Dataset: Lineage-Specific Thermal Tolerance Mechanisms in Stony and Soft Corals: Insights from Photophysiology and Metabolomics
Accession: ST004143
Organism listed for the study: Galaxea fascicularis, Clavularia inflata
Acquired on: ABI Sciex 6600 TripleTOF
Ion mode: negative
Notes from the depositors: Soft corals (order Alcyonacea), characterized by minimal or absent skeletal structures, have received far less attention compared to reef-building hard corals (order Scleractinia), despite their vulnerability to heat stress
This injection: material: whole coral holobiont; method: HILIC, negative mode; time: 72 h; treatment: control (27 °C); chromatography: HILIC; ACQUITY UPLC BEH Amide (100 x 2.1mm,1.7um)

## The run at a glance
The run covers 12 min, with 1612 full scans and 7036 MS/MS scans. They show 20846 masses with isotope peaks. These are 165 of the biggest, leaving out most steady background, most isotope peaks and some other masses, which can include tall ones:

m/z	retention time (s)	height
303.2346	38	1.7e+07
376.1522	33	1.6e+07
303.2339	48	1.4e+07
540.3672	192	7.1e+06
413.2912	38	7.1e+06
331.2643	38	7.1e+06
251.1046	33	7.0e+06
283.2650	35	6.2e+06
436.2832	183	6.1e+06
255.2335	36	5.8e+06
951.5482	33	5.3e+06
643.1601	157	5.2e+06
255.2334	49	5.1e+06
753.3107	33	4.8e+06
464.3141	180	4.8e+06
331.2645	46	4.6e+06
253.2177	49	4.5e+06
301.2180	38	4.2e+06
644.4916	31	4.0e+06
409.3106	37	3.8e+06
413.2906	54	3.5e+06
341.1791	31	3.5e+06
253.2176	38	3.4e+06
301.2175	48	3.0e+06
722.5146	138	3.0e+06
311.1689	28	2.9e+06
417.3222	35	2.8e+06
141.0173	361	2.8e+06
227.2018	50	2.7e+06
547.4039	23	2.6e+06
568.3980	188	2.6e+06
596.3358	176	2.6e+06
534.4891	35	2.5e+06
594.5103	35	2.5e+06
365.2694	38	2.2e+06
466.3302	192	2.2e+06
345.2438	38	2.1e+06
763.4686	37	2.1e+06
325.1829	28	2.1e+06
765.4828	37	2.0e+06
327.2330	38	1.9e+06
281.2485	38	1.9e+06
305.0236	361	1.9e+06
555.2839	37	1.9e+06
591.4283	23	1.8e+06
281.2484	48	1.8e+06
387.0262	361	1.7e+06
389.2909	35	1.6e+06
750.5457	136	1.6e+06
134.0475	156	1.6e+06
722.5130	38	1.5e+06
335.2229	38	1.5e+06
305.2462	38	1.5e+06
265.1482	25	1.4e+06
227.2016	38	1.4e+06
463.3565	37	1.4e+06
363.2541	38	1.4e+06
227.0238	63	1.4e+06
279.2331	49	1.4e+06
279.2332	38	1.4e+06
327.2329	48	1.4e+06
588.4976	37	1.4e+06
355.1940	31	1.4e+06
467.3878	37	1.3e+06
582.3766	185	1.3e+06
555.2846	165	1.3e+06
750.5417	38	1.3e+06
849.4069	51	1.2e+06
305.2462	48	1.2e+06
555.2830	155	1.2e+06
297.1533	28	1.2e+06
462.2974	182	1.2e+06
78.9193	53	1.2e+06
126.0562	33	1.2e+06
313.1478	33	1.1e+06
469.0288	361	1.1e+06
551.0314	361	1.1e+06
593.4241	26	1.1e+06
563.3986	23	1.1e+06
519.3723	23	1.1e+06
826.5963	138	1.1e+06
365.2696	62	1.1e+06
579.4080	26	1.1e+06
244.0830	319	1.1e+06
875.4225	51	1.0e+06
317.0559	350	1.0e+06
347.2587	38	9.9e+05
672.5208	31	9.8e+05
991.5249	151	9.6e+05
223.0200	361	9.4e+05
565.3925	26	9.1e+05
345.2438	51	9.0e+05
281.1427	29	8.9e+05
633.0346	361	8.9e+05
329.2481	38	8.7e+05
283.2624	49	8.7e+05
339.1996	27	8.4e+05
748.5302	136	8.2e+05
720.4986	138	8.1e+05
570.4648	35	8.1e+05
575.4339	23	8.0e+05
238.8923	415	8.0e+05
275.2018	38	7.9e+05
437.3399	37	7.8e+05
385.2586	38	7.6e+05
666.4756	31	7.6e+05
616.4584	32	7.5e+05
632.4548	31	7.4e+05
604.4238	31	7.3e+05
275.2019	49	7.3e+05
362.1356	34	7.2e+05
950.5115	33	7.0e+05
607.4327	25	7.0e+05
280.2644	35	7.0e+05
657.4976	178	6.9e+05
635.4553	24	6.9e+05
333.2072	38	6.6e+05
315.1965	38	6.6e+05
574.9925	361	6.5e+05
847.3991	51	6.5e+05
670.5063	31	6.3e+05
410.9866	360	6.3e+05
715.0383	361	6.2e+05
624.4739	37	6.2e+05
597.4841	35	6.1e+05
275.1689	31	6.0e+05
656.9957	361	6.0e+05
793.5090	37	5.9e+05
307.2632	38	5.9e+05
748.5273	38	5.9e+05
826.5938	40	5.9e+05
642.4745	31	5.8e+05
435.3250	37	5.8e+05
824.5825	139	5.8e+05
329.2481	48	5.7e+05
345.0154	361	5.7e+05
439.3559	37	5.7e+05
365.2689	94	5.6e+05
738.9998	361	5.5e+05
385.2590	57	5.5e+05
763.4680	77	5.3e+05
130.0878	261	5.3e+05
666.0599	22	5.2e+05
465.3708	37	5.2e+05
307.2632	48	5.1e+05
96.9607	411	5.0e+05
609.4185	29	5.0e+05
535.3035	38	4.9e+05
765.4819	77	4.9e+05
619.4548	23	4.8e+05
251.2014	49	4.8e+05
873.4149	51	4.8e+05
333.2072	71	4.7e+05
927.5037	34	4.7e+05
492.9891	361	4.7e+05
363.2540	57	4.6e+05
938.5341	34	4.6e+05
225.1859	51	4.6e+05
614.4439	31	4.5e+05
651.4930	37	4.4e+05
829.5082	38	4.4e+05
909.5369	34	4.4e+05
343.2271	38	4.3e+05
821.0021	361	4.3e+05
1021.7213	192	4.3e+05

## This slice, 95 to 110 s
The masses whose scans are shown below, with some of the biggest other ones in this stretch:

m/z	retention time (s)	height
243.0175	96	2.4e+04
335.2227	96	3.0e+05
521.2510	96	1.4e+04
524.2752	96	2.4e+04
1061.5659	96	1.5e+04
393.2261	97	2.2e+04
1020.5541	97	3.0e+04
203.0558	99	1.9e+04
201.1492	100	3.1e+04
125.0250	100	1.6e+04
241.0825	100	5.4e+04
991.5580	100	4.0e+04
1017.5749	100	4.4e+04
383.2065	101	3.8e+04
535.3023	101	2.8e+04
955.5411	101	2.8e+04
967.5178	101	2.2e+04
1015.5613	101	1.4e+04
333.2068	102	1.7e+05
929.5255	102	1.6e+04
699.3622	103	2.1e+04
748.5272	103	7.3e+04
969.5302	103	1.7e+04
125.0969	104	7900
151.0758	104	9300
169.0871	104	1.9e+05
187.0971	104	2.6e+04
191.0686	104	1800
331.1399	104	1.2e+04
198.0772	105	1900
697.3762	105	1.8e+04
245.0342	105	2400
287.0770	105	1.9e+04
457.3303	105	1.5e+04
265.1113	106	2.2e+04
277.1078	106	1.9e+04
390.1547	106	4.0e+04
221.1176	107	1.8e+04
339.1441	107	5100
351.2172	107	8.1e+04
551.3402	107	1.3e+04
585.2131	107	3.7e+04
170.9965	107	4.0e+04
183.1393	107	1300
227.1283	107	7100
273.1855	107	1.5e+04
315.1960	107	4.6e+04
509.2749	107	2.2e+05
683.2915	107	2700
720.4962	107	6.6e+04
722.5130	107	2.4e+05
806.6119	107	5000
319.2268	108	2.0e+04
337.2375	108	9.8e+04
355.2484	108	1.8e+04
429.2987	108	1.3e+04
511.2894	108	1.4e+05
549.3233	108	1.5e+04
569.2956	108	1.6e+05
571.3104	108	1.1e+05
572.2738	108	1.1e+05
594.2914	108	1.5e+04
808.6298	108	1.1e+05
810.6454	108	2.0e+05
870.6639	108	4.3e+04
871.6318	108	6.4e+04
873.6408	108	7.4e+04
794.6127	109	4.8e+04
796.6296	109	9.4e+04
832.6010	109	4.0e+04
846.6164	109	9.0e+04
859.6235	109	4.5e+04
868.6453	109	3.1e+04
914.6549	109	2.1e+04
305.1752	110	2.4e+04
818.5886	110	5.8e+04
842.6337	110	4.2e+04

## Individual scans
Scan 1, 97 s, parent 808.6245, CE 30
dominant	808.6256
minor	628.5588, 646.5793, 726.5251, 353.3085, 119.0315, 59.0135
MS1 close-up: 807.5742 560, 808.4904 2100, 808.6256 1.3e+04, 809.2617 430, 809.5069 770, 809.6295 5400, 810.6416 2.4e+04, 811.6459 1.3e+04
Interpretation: Tentative composition C47H87NO7P-. This ion alone may not settle the call. Estimated probability 0.65.
Assigned peaks:
- m/z 59.0135 C2H3O2-
- m/z 353.3085 C25H39N-•
- m/z 646.5793 C41H76NO4-
- m/z 808.6256 C47H87NO7P- precursor

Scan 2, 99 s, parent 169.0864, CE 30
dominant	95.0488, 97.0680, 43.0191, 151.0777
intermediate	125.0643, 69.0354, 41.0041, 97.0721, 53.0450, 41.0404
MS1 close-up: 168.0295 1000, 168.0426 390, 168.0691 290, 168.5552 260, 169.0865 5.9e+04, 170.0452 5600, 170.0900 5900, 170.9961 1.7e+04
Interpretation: Tentative composition C9H13O3-. A better scan would help confirm this.

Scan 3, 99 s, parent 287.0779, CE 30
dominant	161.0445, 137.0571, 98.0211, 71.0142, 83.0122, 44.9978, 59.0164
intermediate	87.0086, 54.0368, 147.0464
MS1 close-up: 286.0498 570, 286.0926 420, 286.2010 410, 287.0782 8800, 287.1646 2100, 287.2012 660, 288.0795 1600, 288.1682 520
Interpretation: Composition C12H15O8-; not identified further. A better scan would help confirm this.

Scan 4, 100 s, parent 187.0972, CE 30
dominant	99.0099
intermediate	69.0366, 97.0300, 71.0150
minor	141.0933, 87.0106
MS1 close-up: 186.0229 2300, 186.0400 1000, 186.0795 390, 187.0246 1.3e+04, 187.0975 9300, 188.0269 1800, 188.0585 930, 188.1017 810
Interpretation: Composition C9H15O4-; not identified further. This ion alone may not settle the call. The spectrum may be mixed.

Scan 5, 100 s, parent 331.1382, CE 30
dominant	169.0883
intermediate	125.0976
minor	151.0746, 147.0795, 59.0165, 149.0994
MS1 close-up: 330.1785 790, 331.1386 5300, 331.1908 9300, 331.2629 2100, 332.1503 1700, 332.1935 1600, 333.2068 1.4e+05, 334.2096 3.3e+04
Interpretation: Tentative composition C15H23O8-. A better scan would help confirm this. The spectrum may be mixed.

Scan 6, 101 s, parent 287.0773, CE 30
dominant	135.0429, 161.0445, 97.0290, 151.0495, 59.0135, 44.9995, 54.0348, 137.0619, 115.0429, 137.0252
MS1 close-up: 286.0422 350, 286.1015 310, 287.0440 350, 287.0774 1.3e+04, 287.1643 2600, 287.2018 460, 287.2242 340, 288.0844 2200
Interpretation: Composition C12H15O8-; not identified further. Some main peaks are unassigned, so the spectrum may be mixed.

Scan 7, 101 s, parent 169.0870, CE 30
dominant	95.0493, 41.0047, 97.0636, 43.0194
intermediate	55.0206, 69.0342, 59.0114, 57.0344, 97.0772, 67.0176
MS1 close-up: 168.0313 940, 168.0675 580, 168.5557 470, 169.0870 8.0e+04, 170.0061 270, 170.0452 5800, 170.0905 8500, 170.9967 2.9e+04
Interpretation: Tentative composition C9H13O3-. A better scan would help confirm this. Estimated probability 0.88.
Assigned peaks:
- m/z 43.0194 C2H3O-
- m/z 57.0344 C3H5O-
- m/z 69.0342 C4H5O-
- m/z 95.0493 C6H7O- (loss of C3H6O2)

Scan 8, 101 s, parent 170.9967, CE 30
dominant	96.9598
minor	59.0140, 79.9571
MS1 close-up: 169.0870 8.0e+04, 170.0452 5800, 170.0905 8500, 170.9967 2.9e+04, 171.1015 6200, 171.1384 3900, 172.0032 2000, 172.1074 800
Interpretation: Composition C3H7O6S-; not identified further. Estimated probability 1.00.
Assigned peaks:
- m/z 59.0140 C2H3O2-
- m/z 96.9598 HO4S- (loss of C3H6O2)

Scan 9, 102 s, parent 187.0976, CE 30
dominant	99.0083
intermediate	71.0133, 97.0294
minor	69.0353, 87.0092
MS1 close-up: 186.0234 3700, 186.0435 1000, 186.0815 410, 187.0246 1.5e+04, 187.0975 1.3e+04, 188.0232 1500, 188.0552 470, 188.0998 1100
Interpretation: Composition C9H15O4-; not identified further. Estimated probability 1.00.
Assigned peaks:
- m/z 69.0353 C4H5O-
- m/z 71.0133 C3H3O2-
- m/z 87.0092 C3H3O3-
- m/z 97.0294 C5H5O2- (loss of C4H10O2)
- m/z 99.0083 C4H3O3- (loss of C5H12O)

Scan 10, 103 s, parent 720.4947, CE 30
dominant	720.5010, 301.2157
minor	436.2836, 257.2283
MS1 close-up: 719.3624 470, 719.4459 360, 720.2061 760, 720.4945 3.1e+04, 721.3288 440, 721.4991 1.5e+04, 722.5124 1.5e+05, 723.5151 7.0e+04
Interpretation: A weak lead: PE O-36:6, C41H72NO7P, [M-H]-. Estimated probability 0.51.
Assigned peaks:
- m/z 257.2283 C19H29-
- m/z 301.2157 C20H29O2-
- m/z 436.2836 C21H43NO6P-
- m/z 720.5010 C41H71NO7P- precursor

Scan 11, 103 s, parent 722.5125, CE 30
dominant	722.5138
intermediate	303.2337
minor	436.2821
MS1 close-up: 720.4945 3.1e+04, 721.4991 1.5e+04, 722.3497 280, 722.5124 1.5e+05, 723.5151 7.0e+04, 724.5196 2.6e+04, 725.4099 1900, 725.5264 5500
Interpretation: Composition C41H73NO7P-; not identified further. Estimated probability 1.00. Class: Glycerophospholipids.
Assigned peaks:
- m/z 303.2337 C20H31O2-
- m/z 436.2821 C21H43NO6P-

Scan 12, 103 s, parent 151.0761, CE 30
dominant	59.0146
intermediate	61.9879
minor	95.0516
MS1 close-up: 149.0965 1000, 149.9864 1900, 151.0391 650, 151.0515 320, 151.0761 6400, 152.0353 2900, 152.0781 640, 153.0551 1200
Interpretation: Tentative composition C9H11O2-. Estimated probability 0.73.
Assigned peaks:
- m/z 59.0146 C2H3O2- (loss of C7H8)

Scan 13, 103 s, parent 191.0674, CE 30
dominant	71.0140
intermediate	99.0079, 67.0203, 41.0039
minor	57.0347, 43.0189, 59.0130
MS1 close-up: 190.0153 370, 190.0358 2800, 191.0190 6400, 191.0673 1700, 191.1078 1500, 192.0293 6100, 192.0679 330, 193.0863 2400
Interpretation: Small ions: 99.0079 C4H3O3-, 71.0140 C3H3O2-, 57.0347 C3H5O-, 43.0189 C2H3O-, 41.0039 C2HO-. The spectrum may be mixed.

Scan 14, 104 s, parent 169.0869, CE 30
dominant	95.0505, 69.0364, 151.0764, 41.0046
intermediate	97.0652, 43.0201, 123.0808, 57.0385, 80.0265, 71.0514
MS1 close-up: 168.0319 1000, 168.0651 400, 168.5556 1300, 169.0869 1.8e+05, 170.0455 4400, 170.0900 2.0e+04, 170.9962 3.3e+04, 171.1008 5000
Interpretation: Tentative composition C9H13O3-. A better scan would help confirm this. Estimated probability 0.88.
Assigned peaks:
- m/z 80.0265 C5H4O-•
- m/z 95.0505 C6H7O- (loss of C3H6O2)
- m/z 97.0652 C6H9O- (loss of C3H4O2)
- m/z 123.0808 C8H11O- (loss of CH2O2)
- m/z 151.0764 C9H11O2- (loss of H2O)

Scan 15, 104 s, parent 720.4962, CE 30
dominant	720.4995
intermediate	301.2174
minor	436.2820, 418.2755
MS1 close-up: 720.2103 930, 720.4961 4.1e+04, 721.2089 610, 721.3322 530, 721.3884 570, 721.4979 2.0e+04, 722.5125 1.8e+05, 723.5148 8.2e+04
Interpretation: A weak lead: PE O-36:6, C41H72NO7P, [M-H]-. Estimated probability 0.51.
Assigned peaks:
- m/z 301.2174 C20H29O2-
- m/z 436.2820 C21H43NO6P-
- m/z 720.4995 C41H71NO7P- precursor

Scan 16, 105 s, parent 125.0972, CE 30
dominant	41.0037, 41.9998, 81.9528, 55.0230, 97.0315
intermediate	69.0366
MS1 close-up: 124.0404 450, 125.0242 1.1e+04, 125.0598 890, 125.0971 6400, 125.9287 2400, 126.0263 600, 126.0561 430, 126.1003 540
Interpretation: C8H13O-; most likely C8H14O as [M-H]-. No structure assigned. Some main peaks are unassigned, so the spectrum may be mixed. The spectrum may be mixed.

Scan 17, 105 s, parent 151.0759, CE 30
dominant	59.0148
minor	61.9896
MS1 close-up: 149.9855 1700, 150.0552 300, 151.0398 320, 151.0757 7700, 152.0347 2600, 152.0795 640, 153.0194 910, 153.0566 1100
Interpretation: Comes out with scan 14, whose fragments include this mass, so it may be a piece formed before the scan. Without that clue: Composition C9H11O2-; not identified further. This ion alone may not settle the call. Estimated probability 0.95.
Assigned peaks:
- m/z 59.0148 C2H3O2- (loss of C7H8)

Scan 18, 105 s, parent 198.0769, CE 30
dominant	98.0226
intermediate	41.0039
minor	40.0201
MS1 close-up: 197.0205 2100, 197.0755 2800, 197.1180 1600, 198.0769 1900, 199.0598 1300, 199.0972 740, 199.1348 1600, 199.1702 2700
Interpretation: C9H12NO4-; most likely C9H13NO4 as [M-H]-. No structure assigned. Some main peaks are unassigned, so the spectrum may be mixed.

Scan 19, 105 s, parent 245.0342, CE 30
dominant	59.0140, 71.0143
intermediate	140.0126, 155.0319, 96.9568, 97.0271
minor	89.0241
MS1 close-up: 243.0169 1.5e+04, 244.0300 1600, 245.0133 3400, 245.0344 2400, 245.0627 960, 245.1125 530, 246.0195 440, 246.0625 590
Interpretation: Small ions: 89.0241 C3H5O3-, 71.0143 C3H3O2-, 59.0140 C2H3O2-. The spectrum may be mixed.

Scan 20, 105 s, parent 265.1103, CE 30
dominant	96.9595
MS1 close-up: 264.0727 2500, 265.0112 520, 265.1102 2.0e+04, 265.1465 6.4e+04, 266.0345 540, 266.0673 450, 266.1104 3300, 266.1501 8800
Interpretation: C11H21O5S-; most likely C11H22O5S as [M-H]-. No structure assigned. Estimated probability 0.98.
Assigned peaks:
- m/z 96.9595 HO4S-
Candidates for C11H22O5S [M-H]-, with the chance of each:
- 3-oxoundecyl hydrogen sulfate, CCCCCCCCC(=O)CCOS(=O)(=O)O: 0.13
- none of these: 0.87

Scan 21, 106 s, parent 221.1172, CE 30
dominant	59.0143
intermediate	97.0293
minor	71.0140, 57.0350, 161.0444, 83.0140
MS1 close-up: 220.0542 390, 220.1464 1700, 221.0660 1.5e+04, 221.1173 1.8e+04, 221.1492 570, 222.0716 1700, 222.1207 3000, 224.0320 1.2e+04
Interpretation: C13H17O3-; most likely C13H18O3 as [M-H]-. No structure assigned. Estimated probability 0.77.
Assigned peaks:
- m/z 57.0350 C3H5O-
- m/z 59.0143 C2H3O2-
- m/z 71.0140 C3H3O2-
- m/z 83.0140 C4H3O2-
- m/z 97.0293 C5H5O2-

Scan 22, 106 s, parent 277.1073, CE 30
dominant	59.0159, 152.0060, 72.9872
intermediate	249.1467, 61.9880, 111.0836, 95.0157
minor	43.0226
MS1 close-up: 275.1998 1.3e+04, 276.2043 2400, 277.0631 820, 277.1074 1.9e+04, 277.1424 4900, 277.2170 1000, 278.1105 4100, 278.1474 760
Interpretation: Tentative composition C15H17O5-. A better scan would help confirm this. Some main peaks are unassigned, so the spectrum may be mixed.

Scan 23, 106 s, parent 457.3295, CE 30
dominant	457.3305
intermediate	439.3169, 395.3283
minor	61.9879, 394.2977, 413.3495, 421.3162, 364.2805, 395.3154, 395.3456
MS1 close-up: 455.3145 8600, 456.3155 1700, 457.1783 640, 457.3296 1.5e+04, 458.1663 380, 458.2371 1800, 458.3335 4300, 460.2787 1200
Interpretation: Ranked ion formulas (unconfirmed): C24H45N2O6-, score 0.39.

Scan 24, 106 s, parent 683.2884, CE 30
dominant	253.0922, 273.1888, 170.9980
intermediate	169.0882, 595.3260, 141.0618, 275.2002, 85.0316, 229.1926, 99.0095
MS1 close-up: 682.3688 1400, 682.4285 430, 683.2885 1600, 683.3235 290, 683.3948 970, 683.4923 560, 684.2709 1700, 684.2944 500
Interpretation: Small ions: 99.0095 C4H3O3-. The spectrum may be mixed.

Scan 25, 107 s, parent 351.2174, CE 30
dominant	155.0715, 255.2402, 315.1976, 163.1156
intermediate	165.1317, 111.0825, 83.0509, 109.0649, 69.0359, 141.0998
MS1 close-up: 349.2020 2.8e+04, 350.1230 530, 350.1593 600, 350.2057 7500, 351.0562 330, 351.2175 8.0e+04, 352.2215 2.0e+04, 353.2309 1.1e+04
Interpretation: Composition C20H31O5-; not identified further. Some main peaks are unassigned, so the spectrum may be mixed.

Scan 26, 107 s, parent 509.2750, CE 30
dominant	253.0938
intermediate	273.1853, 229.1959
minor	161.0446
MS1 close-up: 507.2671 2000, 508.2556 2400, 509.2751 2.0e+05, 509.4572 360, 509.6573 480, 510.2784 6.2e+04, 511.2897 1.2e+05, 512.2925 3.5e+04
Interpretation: Probably MGMG 18:5, C27H42O9, as [M-H]-. Estimated probability 0.80.
Assigned peaks:
- m/z 161.0446 C6H9O5-
- m/z 229.1959 C17H25-
- m/z 253.0938 C9H17O8-
- m/z 273.1853 C18H25O2-

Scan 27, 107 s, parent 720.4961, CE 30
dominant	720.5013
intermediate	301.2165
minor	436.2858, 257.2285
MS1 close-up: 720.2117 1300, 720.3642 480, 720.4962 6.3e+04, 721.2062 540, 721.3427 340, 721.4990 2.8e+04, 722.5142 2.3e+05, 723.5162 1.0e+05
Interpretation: A weak lead: PE O-36:6, C41H72NO7P, [M-H]-. Estimated probability 0.51.
Assigned peaks:
- m/z 257.2285 C19H29-
- m/z 301.2165 C20H29O2-
- m/z 720.5013 C41H71NO7P- precursor

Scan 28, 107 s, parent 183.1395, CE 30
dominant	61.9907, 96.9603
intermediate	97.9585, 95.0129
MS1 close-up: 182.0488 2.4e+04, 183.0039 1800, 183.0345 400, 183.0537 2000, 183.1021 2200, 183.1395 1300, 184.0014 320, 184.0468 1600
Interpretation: Tentative composition C11H19O2-. The spectrum may be mixed.

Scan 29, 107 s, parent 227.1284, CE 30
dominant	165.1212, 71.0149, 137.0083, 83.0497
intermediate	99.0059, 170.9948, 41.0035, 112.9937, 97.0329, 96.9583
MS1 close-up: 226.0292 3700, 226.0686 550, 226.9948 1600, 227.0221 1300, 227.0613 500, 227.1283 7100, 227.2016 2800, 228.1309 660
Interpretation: Tentative composition C12H19O4-. Some main peaks are unassigned, so the spectrum may be mixed.

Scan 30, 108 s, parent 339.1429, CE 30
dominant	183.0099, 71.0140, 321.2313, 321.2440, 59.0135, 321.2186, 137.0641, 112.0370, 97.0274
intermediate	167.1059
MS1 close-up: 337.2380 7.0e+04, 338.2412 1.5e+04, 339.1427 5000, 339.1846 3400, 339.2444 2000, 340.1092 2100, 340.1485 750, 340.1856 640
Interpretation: Tentative composition C17H23O7-. A better scan would help confirm this. The spectrum may be mixed.

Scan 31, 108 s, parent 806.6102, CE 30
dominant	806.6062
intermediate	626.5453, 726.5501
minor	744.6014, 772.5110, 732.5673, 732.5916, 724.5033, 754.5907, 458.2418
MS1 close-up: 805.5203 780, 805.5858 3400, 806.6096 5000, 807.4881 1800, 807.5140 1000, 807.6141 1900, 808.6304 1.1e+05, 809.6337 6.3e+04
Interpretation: Tentative composition C47H85NO7P-. This ion alone may not settle the call.

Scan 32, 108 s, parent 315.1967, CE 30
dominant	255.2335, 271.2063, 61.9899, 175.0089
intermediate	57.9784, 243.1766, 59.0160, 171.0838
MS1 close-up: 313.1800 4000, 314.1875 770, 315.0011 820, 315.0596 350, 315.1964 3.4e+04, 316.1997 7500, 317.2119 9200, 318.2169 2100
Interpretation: Composition C20H27O3-; not identified further. Some main peaks are unassigned, so the spectrum may be mixed.

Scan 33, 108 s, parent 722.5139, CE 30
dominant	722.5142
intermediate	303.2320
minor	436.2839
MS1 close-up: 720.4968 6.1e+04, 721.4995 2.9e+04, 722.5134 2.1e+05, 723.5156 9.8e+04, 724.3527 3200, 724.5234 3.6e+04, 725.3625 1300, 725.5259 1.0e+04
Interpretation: C41H73NO7P-; most likely C41H74NO7P as [M-H]-. No structure assigned. Estimated probability 1.00.
Assigned peaks:
- m/z 303.2320 C20H31O2-
- m/z 436.2839 C21H43NO6P-
- m/z 722.5142 C41H73NO7P- precursor

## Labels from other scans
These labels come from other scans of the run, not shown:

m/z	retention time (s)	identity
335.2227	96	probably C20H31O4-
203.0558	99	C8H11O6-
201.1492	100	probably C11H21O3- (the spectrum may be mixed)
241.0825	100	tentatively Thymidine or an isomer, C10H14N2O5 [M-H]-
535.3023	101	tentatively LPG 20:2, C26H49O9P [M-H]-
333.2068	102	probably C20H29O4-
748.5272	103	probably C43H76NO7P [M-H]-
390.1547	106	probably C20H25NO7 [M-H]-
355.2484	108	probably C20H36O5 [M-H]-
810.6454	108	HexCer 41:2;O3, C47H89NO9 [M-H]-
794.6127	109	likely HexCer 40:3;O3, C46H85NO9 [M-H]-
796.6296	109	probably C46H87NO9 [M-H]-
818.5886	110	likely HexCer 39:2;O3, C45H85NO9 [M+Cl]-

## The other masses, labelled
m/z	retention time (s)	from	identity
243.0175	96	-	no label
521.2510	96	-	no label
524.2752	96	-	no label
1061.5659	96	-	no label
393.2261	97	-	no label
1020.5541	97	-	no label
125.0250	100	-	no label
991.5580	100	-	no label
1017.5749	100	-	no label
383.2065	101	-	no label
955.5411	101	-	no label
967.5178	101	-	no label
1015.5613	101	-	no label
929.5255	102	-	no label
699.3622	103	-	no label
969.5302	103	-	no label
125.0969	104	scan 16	probably C8H14O [M-H]- (the spectrum may be mixed)
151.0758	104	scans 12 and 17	tentatively C9H11O2-
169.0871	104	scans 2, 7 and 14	tentatively C9H13O3-
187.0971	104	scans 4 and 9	probably C9H15O4- (the spectrum may be mixed)
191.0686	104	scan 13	no label
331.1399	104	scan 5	tentatively C15H23O8- (the spectrum may be mixed)
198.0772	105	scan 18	probably C9H13NO4 [M-H]- (the spectrum may be mixed)
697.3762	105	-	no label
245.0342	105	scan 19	no label
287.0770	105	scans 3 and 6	probably C12H15O8-
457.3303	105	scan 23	no label
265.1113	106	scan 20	probably C11H22O5S [M-H]-
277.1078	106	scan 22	tentatively C15H17O5- (the spectrum may be mixed)
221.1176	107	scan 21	probably C13H18O3 [M-H]-
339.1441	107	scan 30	tentatively C17H23O7- (the spectrum may be mixed)
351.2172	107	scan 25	probably C20H31O5- (the spectrum may be mixed)
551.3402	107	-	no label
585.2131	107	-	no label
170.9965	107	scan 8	C3H7O6S-
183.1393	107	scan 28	tentatively C11H19O2- (the spectrum may be mixed)
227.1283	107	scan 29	tentatively C12H19O4- (the spectrum may be mixed)
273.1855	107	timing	probably an in-source fragment of the molecule that gives 509.2749 (likely MGMG 18:5)
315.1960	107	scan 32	probably C20H27O3- (the spectrum may be mixed)
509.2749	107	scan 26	likely MGMG 18:5, C27H42O9 [M-H]-
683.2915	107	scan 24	no label
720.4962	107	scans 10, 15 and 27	tentatively PE O-36:6, C41H72NO7P [M-H]-
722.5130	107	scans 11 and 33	probably C41H74NO7P [M-H]-
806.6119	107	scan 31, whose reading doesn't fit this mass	no label
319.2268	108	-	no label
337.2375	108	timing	probably [M-H-H2O]- of the molecule that gives 355.2484 (C20H36O5)
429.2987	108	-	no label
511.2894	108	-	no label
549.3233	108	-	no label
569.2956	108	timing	probably [M+CH3COO]- of the molecule that gives 509.2749 (likely MGMG 18:5)
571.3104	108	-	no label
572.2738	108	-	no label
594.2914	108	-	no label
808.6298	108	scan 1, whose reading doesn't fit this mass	no label
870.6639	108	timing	probably [M+CH3COO]- of the molecule that gives 810.6454 (HexCer 41:2;O3)
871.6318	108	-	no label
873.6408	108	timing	probably [M+NO3]- of the molecule that gives 810.6454 (HexCer 41:2;O3)
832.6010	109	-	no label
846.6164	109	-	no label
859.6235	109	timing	probably [M+NO3]- of the molecule that gives 796.6296 (C46H87NO9)
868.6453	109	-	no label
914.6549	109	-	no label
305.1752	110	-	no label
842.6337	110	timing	probably [M+CH3COO]- of the molecule that gives 818.5886 (likely HexCer 39:2;O3)

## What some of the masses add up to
- At 107 s, 3 masses probably come from one molecule, likely MGMG 18:5 (C27H42O9): 509.2749 [M-H]-, 569.2956 [M+CH3COO]- and 273.1855 fragment.
- At 108 s, 3 masses probably come from one molecule, HexCer 41:2;O3 (C47H89NO9): 810.6454 [M-H]-, 870.6639 [M+CH3COO]- and 873.6408 [M+NO3]-.
- At 108 s, 2 masses probably come from one molecule, C20H36O5: 355.2484 [M-H]- and 337.2375 [M-H-H2O]-.
- At 109 s, 2 masses probably come from one molecule, C46H87NO9: 796.6296 [M-H]- and 859.6235 [M+NO3]-.
- At 110 s, 2 masses probably come from one molecule, likely HexCer 39:2;O3 (C45H85NO9): 818.5886 [M+Cl]- and 842.6337 [M+CH3COO]-.